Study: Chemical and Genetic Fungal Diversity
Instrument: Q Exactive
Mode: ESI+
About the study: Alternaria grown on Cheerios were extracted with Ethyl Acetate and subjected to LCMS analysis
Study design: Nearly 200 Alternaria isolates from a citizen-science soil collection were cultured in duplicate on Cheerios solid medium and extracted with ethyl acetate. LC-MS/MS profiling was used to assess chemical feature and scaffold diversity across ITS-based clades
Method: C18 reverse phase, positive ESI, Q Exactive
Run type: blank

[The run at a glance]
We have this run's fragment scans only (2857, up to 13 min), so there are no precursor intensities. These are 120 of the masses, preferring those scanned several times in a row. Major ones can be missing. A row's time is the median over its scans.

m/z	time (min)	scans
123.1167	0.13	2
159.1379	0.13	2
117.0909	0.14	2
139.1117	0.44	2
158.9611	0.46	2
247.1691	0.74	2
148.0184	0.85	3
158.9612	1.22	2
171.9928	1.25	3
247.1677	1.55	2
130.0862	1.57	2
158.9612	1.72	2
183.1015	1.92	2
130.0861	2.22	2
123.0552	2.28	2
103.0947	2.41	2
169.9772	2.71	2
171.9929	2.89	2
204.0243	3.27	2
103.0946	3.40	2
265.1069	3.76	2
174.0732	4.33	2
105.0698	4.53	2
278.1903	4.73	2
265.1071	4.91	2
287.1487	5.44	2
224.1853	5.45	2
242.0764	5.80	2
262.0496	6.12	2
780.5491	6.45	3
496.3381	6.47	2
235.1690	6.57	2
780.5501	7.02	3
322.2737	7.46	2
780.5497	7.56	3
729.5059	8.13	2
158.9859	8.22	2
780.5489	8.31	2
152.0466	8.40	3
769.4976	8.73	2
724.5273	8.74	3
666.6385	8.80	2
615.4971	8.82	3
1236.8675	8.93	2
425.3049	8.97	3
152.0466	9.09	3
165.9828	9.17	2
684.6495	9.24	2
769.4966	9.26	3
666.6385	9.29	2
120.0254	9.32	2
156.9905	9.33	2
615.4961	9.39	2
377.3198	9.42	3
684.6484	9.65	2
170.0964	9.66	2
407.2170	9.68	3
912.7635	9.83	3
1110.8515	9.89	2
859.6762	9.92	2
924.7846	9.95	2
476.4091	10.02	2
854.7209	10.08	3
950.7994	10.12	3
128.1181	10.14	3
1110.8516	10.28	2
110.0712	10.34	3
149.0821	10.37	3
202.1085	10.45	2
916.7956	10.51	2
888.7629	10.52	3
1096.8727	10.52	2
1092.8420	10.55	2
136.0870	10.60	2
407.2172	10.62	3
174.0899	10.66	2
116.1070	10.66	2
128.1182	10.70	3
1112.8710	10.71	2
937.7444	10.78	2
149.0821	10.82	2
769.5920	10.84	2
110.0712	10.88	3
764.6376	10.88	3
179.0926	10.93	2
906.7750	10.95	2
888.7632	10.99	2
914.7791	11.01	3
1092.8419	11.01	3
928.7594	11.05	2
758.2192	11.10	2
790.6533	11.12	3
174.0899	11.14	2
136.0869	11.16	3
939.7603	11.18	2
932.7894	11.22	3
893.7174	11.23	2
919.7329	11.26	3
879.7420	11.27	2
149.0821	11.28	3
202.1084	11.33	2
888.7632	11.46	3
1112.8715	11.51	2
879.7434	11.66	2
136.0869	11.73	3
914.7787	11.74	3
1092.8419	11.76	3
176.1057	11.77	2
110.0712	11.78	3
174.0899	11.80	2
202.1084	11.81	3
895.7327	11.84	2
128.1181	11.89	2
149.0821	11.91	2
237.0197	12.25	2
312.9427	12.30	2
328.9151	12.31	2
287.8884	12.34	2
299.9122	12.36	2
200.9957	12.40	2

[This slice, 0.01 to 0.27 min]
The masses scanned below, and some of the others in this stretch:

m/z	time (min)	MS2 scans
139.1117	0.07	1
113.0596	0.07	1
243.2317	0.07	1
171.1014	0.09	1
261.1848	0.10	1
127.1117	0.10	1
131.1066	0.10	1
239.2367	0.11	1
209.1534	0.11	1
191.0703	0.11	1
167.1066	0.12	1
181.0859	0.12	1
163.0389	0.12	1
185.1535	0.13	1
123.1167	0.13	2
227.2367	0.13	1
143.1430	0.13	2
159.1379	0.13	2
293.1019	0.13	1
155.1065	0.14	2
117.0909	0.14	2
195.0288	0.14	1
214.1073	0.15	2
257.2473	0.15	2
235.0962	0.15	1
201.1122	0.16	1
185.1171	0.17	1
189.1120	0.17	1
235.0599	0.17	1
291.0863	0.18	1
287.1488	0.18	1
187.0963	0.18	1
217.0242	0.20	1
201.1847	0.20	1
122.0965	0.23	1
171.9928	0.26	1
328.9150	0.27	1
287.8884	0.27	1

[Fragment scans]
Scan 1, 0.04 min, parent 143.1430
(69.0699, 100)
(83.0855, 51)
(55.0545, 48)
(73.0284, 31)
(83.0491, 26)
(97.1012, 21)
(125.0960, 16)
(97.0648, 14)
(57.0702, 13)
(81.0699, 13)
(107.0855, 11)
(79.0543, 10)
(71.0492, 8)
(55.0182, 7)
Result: Ion C9H19O+, likely [M+H]+ of C9H18O; structure open.
Annotated peaks: m/z 55.0545 C4H7+ | m/z 57.0702 C4H9+ | m/z 69.0699 C5H9+ | m/z 71.0492 C4H7O+ | m/z 81.0699 C6H9+ | m/z 83.0855 C6H11+ | m/z 97.1012 C7H13+

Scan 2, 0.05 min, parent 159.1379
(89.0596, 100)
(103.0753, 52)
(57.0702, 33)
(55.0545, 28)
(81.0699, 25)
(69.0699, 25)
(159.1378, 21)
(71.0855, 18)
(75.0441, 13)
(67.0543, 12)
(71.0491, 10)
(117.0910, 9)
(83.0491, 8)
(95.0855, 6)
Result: Ion C9H19O2+, likely [M+H]+ of C9H18O2; structure open.
Chance of each structure for C9H18O2 [M+H]+: Perlargonic acid, CCCCCCCCC(=O)O, p=11% | 7-methyloctanoic acid, CC(C)CCCCCC(=O)O, p=9% | 4-Methyl-octanoic Acid, CCCCC(C)CCC(=O)O, p=4% | not listed, p=76%
Annotated peaks: m/z 55.0545 C4H7+ | m/z 57.0702 C4H9+ | m/z 67.0543 C5H7+ | m/z 69.0699 C5H9+ | m/z 71.0491 C4H7O+ | m/z 71.0855 C5H11+ | m/z 75.0441 C3H7O2+ | m/z 81.0699 C6H9+ | m/z 83.0491 C5H7O+ | m/z 95.0855 C7H11+ | m/z 103.0753 C5H11O2+ | m/z 117.0910 C6H13O2+ | m/z 159.1378 C9H19O2+ (precursor)

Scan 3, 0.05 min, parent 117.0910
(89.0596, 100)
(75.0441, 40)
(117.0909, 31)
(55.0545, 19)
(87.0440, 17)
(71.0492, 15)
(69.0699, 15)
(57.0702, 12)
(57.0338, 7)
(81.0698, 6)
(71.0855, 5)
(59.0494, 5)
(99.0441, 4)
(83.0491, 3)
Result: Ion C6H13O2+, likely [M+H]+ of C6H12O2; structure open.
Chance of each structure for C6H12O2 [M+H]+: hexanoate, CCCCCC(=O)O, p=36% | 2-Methylvaleric Acid, CCCC(C)C(=O)O, p=11% | 4-Methylvaleric acid, CC(C)CCC(=O)O, p=5% | 2-ethylbutyric acid, CCC(CC)C(=O)O, p=4% | not listed, p=44%
Annotated peaks: m/z 55.0545 C4H7+ | m/z 57.0338 C3H5O+ | m/z 57.0702 C4H9+ | m/z 59.0494 C3H7O+ | m/z 69.0699 C5H9+ | m/z 71.0492 C4H7O+ | m/z 71.0855 C5H11+ | m/z 75.0441 C3H7O2+ | m/z 81.0698 C6H9+ | m/z 87.0440 C4H7O2+ | m/z 89.0596 C4H9O2+ | m/z 117.0909 C6H13O2+ (precursor)

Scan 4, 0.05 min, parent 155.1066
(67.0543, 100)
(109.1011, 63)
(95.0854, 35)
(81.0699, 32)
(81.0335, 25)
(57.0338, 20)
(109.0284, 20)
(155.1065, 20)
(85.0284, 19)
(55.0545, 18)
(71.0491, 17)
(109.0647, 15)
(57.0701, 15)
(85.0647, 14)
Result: Ion C9H15O2+, likely [M+H]+ of C9H14O2; structure open.
Annotated peaks: m/z 55.0545 C4H7+ | m/z 57.0338 C3H5O+ | m/z 57.0701 C4H9+ | m/z 67.0543 C5H7+ | m/z 71.0491 C4H7O+ | m/z 81.0335 C5H5O+ | m/z 81.0699 C6H9+ | m/z 85.0284 C4H5O2+ | m/z 85.0647 C5H9O+ | m/z 95.0854 C7H11+ | m/z 109.0647 C7H9O+ | m/z 109.1011 C8H13+ | m/z 155.1065 C9H15O2+ (precursor)

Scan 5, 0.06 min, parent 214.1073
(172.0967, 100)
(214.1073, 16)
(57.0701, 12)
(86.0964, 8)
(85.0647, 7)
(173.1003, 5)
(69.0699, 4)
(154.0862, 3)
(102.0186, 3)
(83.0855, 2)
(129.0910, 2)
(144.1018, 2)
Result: The ion is C10H16NO4+.
Annotated peaks: m/z 57.0701 C4H9+ | m/z 85.0647 C5H9O+ | m/z 86.0964 C5H12N+ | m/z 172.0967 C8H14NO3+ | m/z 214.1073 C10H16NO4+ (precursor)

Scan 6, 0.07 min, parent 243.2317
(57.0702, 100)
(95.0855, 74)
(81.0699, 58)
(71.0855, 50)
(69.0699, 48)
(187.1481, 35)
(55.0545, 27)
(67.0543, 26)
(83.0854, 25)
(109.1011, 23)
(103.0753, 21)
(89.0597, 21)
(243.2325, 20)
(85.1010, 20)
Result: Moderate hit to Pentadecanoic acid, CCCCCCCCCCCCCCC(=O)O; C15H30O2 as [M+H]+. The formula is firmer than the structure. In shorthand, FA 15:0. Chain, branch and double-bond positions are not determined. (Lipids and lipid-like molecules > Fatty Acyls).
Annotated peaks: m/z 55.0545 C4H7+ | m/z 57.0702 C4H9+ | m/z 67.0543 C5H7+ | m/z 69.0699 C5H9+ | m/z 71.0855 C5H11+ | m/z 81.0699 C6H9+ | m/z 83.0854 C6H11+ | m/z 85.1010 C6H13+ | m/z 95.0855 C7H11+ | m/z 103.0753 C5H11O2+ | m/z 243.2325 C15H31O2+ (precursor)

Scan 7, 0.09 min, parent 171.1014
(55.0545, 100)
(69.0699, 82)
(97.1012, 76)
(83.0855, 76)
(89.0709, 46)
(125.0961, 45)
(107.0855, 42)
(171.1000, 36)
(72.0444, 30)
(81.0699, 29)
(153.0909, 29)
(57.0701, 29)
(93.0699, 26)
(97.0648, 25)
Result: Ion C9H15O3+, likely [M+H]+ of C9H14O3; structure open.
Annotated peaks: m/z 55.0545 C4H7+ | m/z 57.0701 C4H9+ | m/z 69.0699 C5H9+ | m/z 81.0699 C6H9+ | m/z 83.0855 C6H11+ | m/z 93.0699 C7H9+ | m/z 97.0648 C6H9O+ | m/z 97.1012 C7H13+ | m/z 107.0855 C8H11+ | m/z 125.0961 C8H13O+ | m/z 153.0909 C9H13O2+ | m/z 171.1000 C9H15O3+ (precursor)

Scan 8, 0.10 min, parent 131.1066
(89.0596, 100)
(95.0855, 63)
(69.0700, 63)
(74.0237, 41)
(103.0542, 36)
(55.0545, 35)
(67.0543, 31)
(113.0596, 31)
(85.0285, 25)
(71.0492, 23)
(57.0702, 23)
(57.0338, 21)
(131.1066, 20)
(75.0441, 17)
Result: Ion C7H15O2+, likely [M+H]+ of C7H14O2; structure open.
Chance of each structure for C7H14O2 [M+H]+: Heptanoate, CCCCCCC(=O)O, p=45% | not listed, p=55%
Annotated peaks: m/z 55.0545 C4H7+ | m/z 57.0338 C3H5O+ | m/z 57.0702 C4H9+ | m/z 67.0543 C5H7+ | m/z 69.0700 C5H9+ | m/z 71.0492 C4H7O+ | m/z 75.0441 C3H7O2+ | m/z 95.0855 C7H11+ | m/z 131.1066 C7H15O2+ (precursor)

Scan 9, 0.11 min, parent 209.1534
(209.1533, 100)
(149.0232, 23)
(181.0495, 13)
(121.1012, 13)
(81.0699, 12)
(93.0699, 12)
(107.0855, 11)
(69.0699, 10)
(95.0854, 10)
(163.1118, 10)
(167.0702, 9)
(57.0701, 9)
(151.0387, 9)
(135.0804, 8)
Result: The ion is C13H21O2+.
Annotated peaks: m/z 57.0701 C4H9+ | m/z 69.0699 C5H9+ | m/z 81.0699 C6H9+ | m/z 93.0699 C7H9+ | m/z 95.0854 C7H11+ | m/z 107.0855 C8H11+ | m/z 121.1012 C9H13+ | m/z 135.0804 C9H11O+ | m/z 163.1118 C11H15O+ | m/z 209.1533 C13H21O2+ (precursor)

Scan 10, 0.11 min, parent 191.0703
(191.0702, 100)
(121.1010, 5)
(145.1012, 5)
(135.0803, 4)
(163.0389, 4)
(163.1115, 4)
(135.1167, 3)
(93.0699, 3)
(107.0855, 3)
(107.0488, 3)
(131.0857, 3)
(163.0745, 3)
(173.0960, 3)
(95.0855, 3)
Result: Mass differences fit CO to 163.0745, C2H4 to 163.0389. Low-mass fragments fit 135.0803 C9H11O+, 131.0857 C10H11+, 107.0488 C7H7O+, 93.0699 C7H9+.

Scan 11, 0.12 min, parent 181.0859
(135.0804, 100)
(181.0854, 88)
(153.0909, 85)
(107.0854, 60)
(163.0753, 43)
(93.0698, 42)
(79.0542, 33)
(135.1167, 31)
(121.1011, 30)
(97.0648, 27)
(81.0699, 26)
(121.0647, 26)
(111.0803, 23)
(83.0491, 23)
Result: The ion is C10H13O3+.
Annotated peaks: m/z 79.0542 C6H7+ | m/z 81.0699 C6H9+ | m/z 83.0491 C5H7O+ | m/z 93.0698 C7H9+ | m/z 97.0648 C6H9O+ | m/z 107.0854 C8H11+ | m/z 111.0803 C7H11O+ | m/z 121.0647 C8H9O+ | m/z 135.0804 C9H11O+ | m/z 153.0909 C9H13O2+ | m/z 163.0753 C10H11O2+ | m/z 181.0854 C10H13O3+ (precursor)

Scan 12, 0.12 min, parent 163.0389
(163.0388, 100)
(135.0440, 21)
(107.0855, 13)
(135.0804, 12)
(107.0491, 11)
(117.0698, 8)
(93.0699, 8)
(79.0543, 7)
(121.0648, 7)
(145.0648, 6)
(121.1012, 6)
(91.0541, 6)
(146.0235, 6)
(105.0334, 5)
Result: Ion C9H7O3+, likely [M+H]+ of C9H6O3; structure open.

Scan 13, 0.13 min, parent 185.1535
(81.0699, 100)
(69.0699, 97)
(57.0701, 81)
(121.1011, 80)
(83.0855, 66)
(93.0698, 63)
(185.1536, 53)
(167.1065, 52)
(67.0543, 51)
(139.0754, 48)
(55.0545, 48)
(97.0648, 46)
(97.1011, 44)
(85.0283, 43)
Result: Tentatively delta-Undecalactone, CCCCCCC1CCCC(=O)O1 or a related isomer (C11H20O2, [M+H]+).
Chance of each structure for C11H20O2 [M+H]+: delta-Undecalactone, CCCCCCC1CCCC(=O)O1, p=30% | CCCCCCC1(C)CCC(=O)O1, p=4% | not listed, p=66%
Annotated peaks: m/z 55.0545 C4H7+ | m/z 57.0701 C4H9+ | m/z 67.0543 C5H7+ | m/z 69.0699 C5H9+ | m/z 81.0699 C6H9+ | m/z 83.0855 C6H11+ | m/z 85.0283 C4H5O2+ | m/z 93.0698 C7H9+ | m/z 97.0648 C6H9O+ | m/z 97.1011 C7H13+ | m/z 121.1011 C9H13+ | m/z 185.1536 C11H21O2+ (precursor)

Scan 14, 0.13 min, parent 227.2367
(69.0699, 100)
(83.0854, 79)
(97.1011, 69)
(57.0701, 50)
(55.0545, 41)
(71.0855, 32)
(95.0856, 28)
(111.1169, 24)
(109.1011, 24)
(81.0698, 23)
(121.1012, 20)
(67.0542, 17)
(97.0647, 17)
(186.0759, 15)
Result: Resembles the [M+H]+ spectrum of FA 16:1 (m/z 255.2319); the precursor differs by -CO. (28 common, 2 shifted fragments) So [M+H]+ of C15H30O. The formula is firmer than the structure.
Annotated peaks: m/z 55.0545 C4H7+ | m/z 57.0701 C4H9+ | m/z 67.0542 C5H7+ | m/z 69.0699 C5H9+ | m/z 71.0855 C5H11+ | m/z 81.0698 C6H9+ | m/z 83.0854 C6H11+ | m/z 95.0856 C7H11+ | m/z 97.1011 C7H13+ | m/z 109.1011 C8H13+ | m/z 111.1169 C8H15+

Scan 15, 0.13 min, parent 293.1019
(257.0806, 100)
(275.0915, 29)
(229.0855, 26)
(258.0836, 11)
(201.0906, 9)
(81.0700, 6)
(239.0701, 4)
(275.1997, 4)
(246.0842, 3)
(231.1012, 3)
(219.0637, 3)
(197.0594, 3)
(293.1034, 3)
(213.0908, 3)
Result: Level 3: C15H16O6 | [M+H]+ | Altenuene or isomer | COc1cc(O)c2c(c1)C1=CC(O)C(O)CC1(C)OC2=O. Class: Organoheterocyclic compounds > Benzopyrans.
Annotated peaks: m/z 201.0906 C13H13O2+ | m/z 213.0908 C14H13O2+ | m/z 229.0855 C14H13O3+ | m/z 231.1012 C14H15O3+ | m/z 239.0701 C15H11O3+ | m/z 257.0806 C15H13O4+ | m/z 275.0915 C15H15O5+ | m/z 293.1034 C15H17O6+ (precursor)

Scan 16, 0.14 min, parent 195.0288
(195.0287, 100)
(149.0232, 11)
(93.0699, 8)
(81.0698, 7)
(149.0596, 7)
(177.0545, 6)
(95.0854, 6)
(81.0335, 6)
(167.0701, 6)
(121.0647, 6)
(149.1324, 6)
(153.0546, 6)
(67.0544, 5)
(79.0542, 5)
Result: Ion formula probably C9H7O5+.

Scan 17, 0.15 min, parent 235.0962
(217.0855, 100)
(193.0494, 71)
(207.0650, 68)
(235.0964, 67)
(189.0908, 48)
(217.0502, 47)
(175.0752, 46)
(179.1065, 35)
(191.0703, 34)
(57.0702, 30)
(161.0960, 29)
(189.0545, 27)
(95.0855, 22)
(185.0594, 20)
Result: The ion is C13H15O4+.
Annotated peaks: m/z 57.0702 C4H9+ | m/z 95.0855 C7H11+ | m/z 161.0960 C11H13O+ | m/z 175.0752 C11H11O2+ | m/z 179.1065 C11H15O2+ | m/z 185.0594 C12H9O2+ | m/z 189.0545 C11H9O3+ | m/z 189.0908 C12H13O2+ | m/z 191.0703 C11H11O3+ | m/z 193.0494 C10H9O4+ | m/z 207.0650 C11H11O4+ | m/z 217.0855 C13H13O3+ | m/z 235.0964 C13H15O4+ (precursor)

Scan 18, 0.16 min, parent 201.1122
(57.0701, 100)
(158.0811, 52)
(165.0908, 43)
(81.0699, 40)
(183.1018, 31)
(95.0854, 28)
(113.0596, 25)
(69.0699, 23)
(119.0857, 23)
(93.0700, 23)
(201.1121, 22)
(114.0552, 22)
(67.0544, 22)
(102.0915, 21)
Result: Ion C10H17O4+, likely [M+H]+ of C10H16O4; structure open.
Annotated peaks: m/z 57.0701 C4H9+ | m/z 67.0544 C5H7+ | m/z 69.0699 C5H9+ | m/z 81.0699 C6H9+ | m/z 93.0700 C7H9+ | m/z 95.0854 C7H11+ | m/z 113.0596 C6H9O2+ | m/z 119.0857 C9H11+ | m/z 165.0908 C10H13O2+ | m/z 183.1018 C10H15O3+ | m/z 201.1121 C10H17O4+ (precursor)

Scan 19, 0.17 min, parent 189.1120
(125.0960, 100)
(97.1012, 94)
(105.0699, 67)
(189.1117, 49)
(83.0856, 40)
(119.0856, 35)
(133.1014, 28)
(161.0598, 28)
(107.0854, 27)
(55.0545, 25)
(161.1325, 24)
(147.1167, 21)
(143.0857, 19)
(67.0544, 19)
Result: The ion is C9H17O4+.
Annotated peaks: m/z 55.0545 C4H7+ | m/z 67.0544 C5H7+ | m/z 83.0856 C6H11+ | m/z 97.1012 C7H13+ | m/z 105.0699 C8H9+ | m/z 107.0854 C8H11+ | m/z 125.0960 C8H13O+ | m/z 189.1117 C9H17O4+ (precursor)

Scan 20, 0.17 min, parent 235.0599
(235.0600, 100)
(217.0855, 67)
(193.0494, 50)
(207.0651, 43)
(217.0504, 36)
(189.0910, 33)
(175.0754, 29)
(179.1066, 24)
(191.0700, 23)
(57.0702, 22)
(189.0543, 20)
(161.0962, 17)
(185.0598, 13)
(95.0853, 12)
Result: Ion C12H11O5+, likely [M+H]+ of C12H10O5; structure open.
Annotated peaks: m/z 189.0543 C11H9O3+ | m/z 191.0700 C11H11O3+ | m/z 193.0494 C10H9O4+ | m/z 207.0651 C11H11O4+ | m/z 217.0504 C12H9O4+ | m/z 235.0600 C12H11O5+ (precursor)

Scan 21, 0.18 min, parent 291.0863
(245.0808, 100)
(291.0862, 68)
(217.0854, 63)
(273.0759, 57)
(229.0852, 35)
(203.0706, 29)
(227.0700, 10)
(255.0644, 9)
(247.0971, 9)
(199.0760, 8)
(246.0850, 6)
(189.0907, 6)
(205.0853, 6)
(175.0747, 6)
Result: Ion C15H15O6+, likely [M+H]+ of C15H14O6; structure open.
Chance of each structure for C15H14O6 [M+H]+: Dehydroaltenuene A, COc1cc(O)c2c(c1)C1=CC(=O)C(O)CC1(C)OC2=O, p=15% | CC1=C2C(=CC3(C)OC3CCC34OC3C2OC4=O)OC1=O, p=12% | not listed, p=73%
Annotated peaks: m/z 175.0747 C11H11O2+ | m/z 189.0907 C12H13O2+ | m/z 199.0760 C13H11O2+ | m/z 203.0706 C12H11O3+ | m/z 205.0853 C12H13O3+ | m/z 217.0854 C13H13O3+ | m/z 227.0700 C14H11O3+ | m/z 229.0852 C14H13O3+ | m/z 245.0808 C14H13O4+ | m/z 247.0971 C14H15O4+ | m/z 255.0644 C15H11O4+ | m/z 273.0759 C15H13O5+ | m/z 291.0862 C15H15O6+ (precursor)

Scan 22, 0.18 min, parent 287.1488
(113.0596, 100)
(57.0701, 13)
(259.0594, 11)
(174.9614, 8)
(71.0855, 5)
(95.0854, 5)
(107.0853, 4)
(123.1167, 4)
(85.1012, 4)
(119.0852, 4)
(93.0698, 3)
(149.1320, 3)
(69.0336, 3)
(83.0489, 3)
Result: [M+H]+ of C14H22O6; best candidate, uncertain: C=C(C)C(=O)OCCOCCOCCOC(=O)C(=C)C.
Chance of each structure for C14H22O6 [M+H]+: C=C(C)C(=O)OCCOCCOCCOC(=O)C(=C)C, p=53% | not listed, p=47%
Annotated peaks: m/z 57.0701 C4H9+ | m/z 71.0855 C5H11+ | m/z 85.1012 C6H13+ | m/z 95.0854 C7H11+ | m/z 107.0853 C8H11+ | m/z 113.0596 C6H9O2+ | m/z 119.0852 C9H11+ | m/z 123.1167 C9H15+

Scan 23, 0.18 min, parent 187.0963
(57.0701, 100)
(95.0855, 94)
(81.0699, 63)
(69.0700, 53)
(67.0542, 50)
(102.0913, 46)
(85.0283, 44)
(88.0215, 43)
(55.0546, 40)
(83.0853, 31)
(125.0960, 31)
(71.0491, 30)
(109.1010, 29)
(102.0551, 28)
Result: Ion C9H15O4+, likely [M+H]+ of C9H14O4; structure open.
Annotated peaks: m/z 55.0546 C4H7+ | m/z 57.0701 C4H9+ | m/z 67.0542 C5H7+ | m/z 69.0700 C5H9+ | m/z 71.0491 C4H7O+ | m/z 81.0699 C6H9+ | m/z 83.0853 C6H11+ | m/z 85.0283 C4H5O2+ | m/z 95.0855 C7H11+ | m/z 109.1010 C8H13+ | m/z 125.0960 C8H13O+

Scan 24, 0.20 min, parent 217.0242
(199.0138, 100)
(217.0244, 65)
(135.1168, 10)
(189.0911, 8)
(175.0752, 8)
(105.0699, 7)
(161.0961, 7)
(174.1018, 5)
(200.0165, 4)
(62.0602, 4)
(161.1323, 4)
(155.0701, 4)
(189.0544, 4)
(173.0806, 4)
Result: Mass differences fit H2O to 199.0138.

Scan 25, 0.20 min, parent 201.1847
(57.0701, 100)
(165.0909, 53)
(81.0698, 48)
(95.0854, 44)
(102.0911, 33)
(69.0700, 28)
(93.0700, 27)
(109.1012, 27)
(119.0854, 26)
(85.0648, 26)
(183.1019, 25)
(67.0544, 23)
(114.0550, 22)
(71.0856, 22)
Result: Ion C12H25O2+, likely [M+H]+ of C12H24O2; structure open.
Chance of each structure for C12H24O2 [M+H]+: Dodecanoic acid, CCCCCCCCCCCC(=O)O, p=48% | not listed, p=52%
Annotated peaks: m/z 57.0701 C4H9+ | m/z 67.0544 C5H7+ | m/z 69.0700 C5H9+ | m/z 71.0856 C5H11+ | m/z 81.0698 C6H9+ | m/z 85.0648 C5H9O+ | m/z 93.0700 C7H9+ | m/z 95.0854 C7H11+ | m/z 109.1012 C8H13+

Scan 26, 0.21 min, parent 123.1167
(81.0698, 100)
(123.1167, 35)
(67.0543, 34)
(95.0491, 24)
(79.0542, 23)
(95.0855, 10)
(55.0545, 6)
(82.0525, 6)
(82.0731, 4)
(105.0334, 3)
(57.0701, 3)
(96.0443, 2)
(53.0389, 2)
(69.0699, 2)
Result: Appears at about the same time as scan 2, and the two masses fit one molecule, C9H18O2, as [M+H]+ there and [M+H-2H2O]+ here. That would make the ion C9H15+.
Annotated peaks: m/z 55.0545 C4H7+ | m/z 67.0543 C5H7+ | m/z 79.0542 C6H7+ | m/z 81.0698 C6H9+ | m/z 95.0855 C7H11+ | m/z 123.1167 C9H15+ (precursor)

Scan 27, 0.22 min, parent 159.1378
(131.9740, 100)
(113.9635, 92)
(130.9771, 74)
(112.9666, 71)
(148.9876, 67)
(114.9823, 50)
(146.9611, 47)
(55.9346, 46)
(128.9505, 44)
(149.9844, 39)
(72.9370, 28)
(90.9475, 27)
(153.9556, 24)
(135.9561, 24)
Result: Ion formula probably C9H19O2+. Some main peaks are unassigned, so the spectrum may be mixed.

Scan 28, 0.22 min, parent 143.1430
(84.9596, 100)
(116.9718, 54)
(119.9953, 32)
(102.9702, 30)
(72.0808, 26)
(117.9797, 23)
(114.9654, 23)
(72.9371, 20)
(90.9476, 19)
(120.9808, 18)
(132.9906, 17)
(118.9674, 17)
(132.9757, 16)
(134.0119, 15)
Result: Ion formula probably C9H19O+. Some main peaks are unassigned, so the spectrum may be mixed.

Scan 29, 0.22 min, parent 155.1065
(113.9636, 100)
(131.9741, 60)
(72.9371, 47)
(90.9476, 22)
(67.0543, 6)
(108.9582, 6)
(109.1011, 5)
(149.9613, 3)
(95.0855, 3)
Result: Ion C9H15O2+, likely [M+H]+ of C9H14O2; structure open. Some main peaks are unassigned, so the spectrum may be mixed.

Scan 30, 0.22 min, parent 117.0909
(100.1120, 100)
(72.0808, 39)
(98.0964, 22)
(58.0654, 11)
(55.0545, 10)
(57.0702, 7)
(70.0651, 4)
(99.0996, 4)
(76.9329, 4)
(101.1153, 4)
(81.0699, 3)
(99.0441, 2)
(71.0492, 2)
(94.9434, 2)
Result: Ion C6H13O2+, likely [M+H]+ of C6H12O2; structure open. Some main peaks are unassigned, so the spectrum may be mixed.

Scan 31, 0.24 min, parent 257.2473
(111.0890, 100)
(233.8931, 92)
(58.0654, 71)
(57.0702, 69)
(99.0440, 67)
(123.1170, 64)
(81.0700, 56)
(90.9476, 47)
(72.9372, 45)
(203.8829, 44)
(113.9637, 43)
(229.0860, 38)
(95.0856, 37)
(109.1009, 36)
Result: Low-mass fragments fit 57.0702 C4H9+.

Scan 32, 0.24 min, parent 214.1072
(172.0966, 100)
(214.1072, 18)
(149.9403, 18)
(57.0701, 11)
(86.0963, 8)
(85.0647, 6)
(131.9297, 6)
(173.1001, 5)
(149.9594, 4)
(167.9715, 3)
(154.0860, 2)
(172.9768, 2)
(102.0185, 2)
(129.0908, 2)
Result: Ion C10H16NO4+, likely [M+H]+ of C10H15NO4; structure open.
Annotated peaks: m/z 57.0701 C4H9+ | m/z 85.0647 C5H9O+ | m/z 86.0963 C5H12N+ | m/z 172.0966 C8H14NO3+ | m/z 214.1072 C10H16NO4+ (precursor)

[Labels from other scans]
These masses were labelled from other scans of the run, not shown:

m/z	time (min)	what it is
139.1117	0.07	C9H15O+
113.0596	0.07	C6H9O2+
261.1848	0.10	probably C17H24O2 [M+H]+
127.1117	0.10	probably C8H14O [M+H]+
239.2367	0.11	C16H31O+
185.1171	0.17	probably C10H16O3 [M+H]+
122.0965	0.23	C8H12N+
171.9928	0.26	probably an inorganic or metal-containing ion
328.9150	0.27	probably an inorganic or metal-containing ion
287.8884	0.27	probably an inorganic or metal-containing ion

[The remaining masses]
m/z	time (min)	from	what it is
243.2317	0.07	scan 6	tentatively Pentadecanoic acid or an isomer, C15H30O2 [M+H]+
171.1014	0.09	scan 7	probably C9H14O3 [M+H]+
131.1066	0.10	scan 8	probably C7H14O2 [M+H]+
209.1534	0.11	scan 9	C13H21O2+
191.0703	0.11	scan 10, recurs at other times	unknown (perhaps background, or a peak's tail)
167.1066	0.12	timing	probably [M+H-H2O]+ of the molecule that gives 185.1171 (C10H16O3)
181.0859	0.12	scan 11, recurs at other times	C10H13O3+ (perhaps background, or a peak's tail)
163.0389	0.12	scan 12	probably C9H6O3 [M+H]+
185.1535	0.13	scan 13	tentatively delta-Undecalactone or an isomer, C11H20O2 [M+H]+
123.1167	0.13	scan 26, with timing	probably [M+H-2H2O]+ of the molecule that gives 159.1379 (C9H18O2)
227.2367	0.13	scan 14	probably C15H30O [M+H]+
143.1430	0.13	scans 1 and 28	probably C9H18O [M+H]+
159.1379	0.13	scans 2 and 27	probably C9H18O2 [M+H]+
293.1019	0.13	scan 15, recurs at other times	tentatively Altenuene or an isomer, C15H16O6 [M+H]+ (perhaps background, or a peak's tail)
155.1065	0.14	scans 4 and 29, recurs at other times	probably C9H14O2 [M+H]+ (perhaps background, or a peak's tail)
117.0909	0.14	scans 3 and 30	probably C6H12O2 [M+H]+
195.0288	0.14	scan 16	tentatively C9H7O5+
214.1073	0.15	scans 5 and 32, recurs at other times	probably C10H15NO4 [M+H]+ (perhaps background, or a peak's tail)
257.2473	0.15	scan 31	unknown
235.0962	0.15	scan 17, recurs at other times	C13H15O4+ (perhaps background, or a peak's tail)
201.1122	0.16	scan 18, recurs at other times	probably C10H16O4 [M+H]+ (perhaps background, or a peak's tail)
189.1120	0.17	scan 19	C9H17O4+
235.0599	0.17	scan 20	probably C12H10O5 [M+H]+
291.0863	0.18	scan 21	probably C15H14O6 [M+H]+
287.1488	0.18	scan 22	tentatively C=C(C)C(=O)OCCOCCOCCOC(=O)C(=C)C, C14H22O6 [M+H]+, usually a lab contaminant
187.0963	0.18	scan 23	probably C9H14O4 [M+H]+
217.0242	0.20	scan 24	unknown
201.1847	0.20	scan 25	probably C12H24O2 [M+H]+

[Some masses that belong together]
- At 0.13 min, 2 masses probably come from one molecule, C9H18O2: 159.1379 [M+H]+ and 123.1167 [M+H-2H2O]+.
- At 0.17 min, 2 masses probably come from one molecule, C10H16O3: 185.1171 [M+H]+ and 167.1066 [M+H-H2O]+.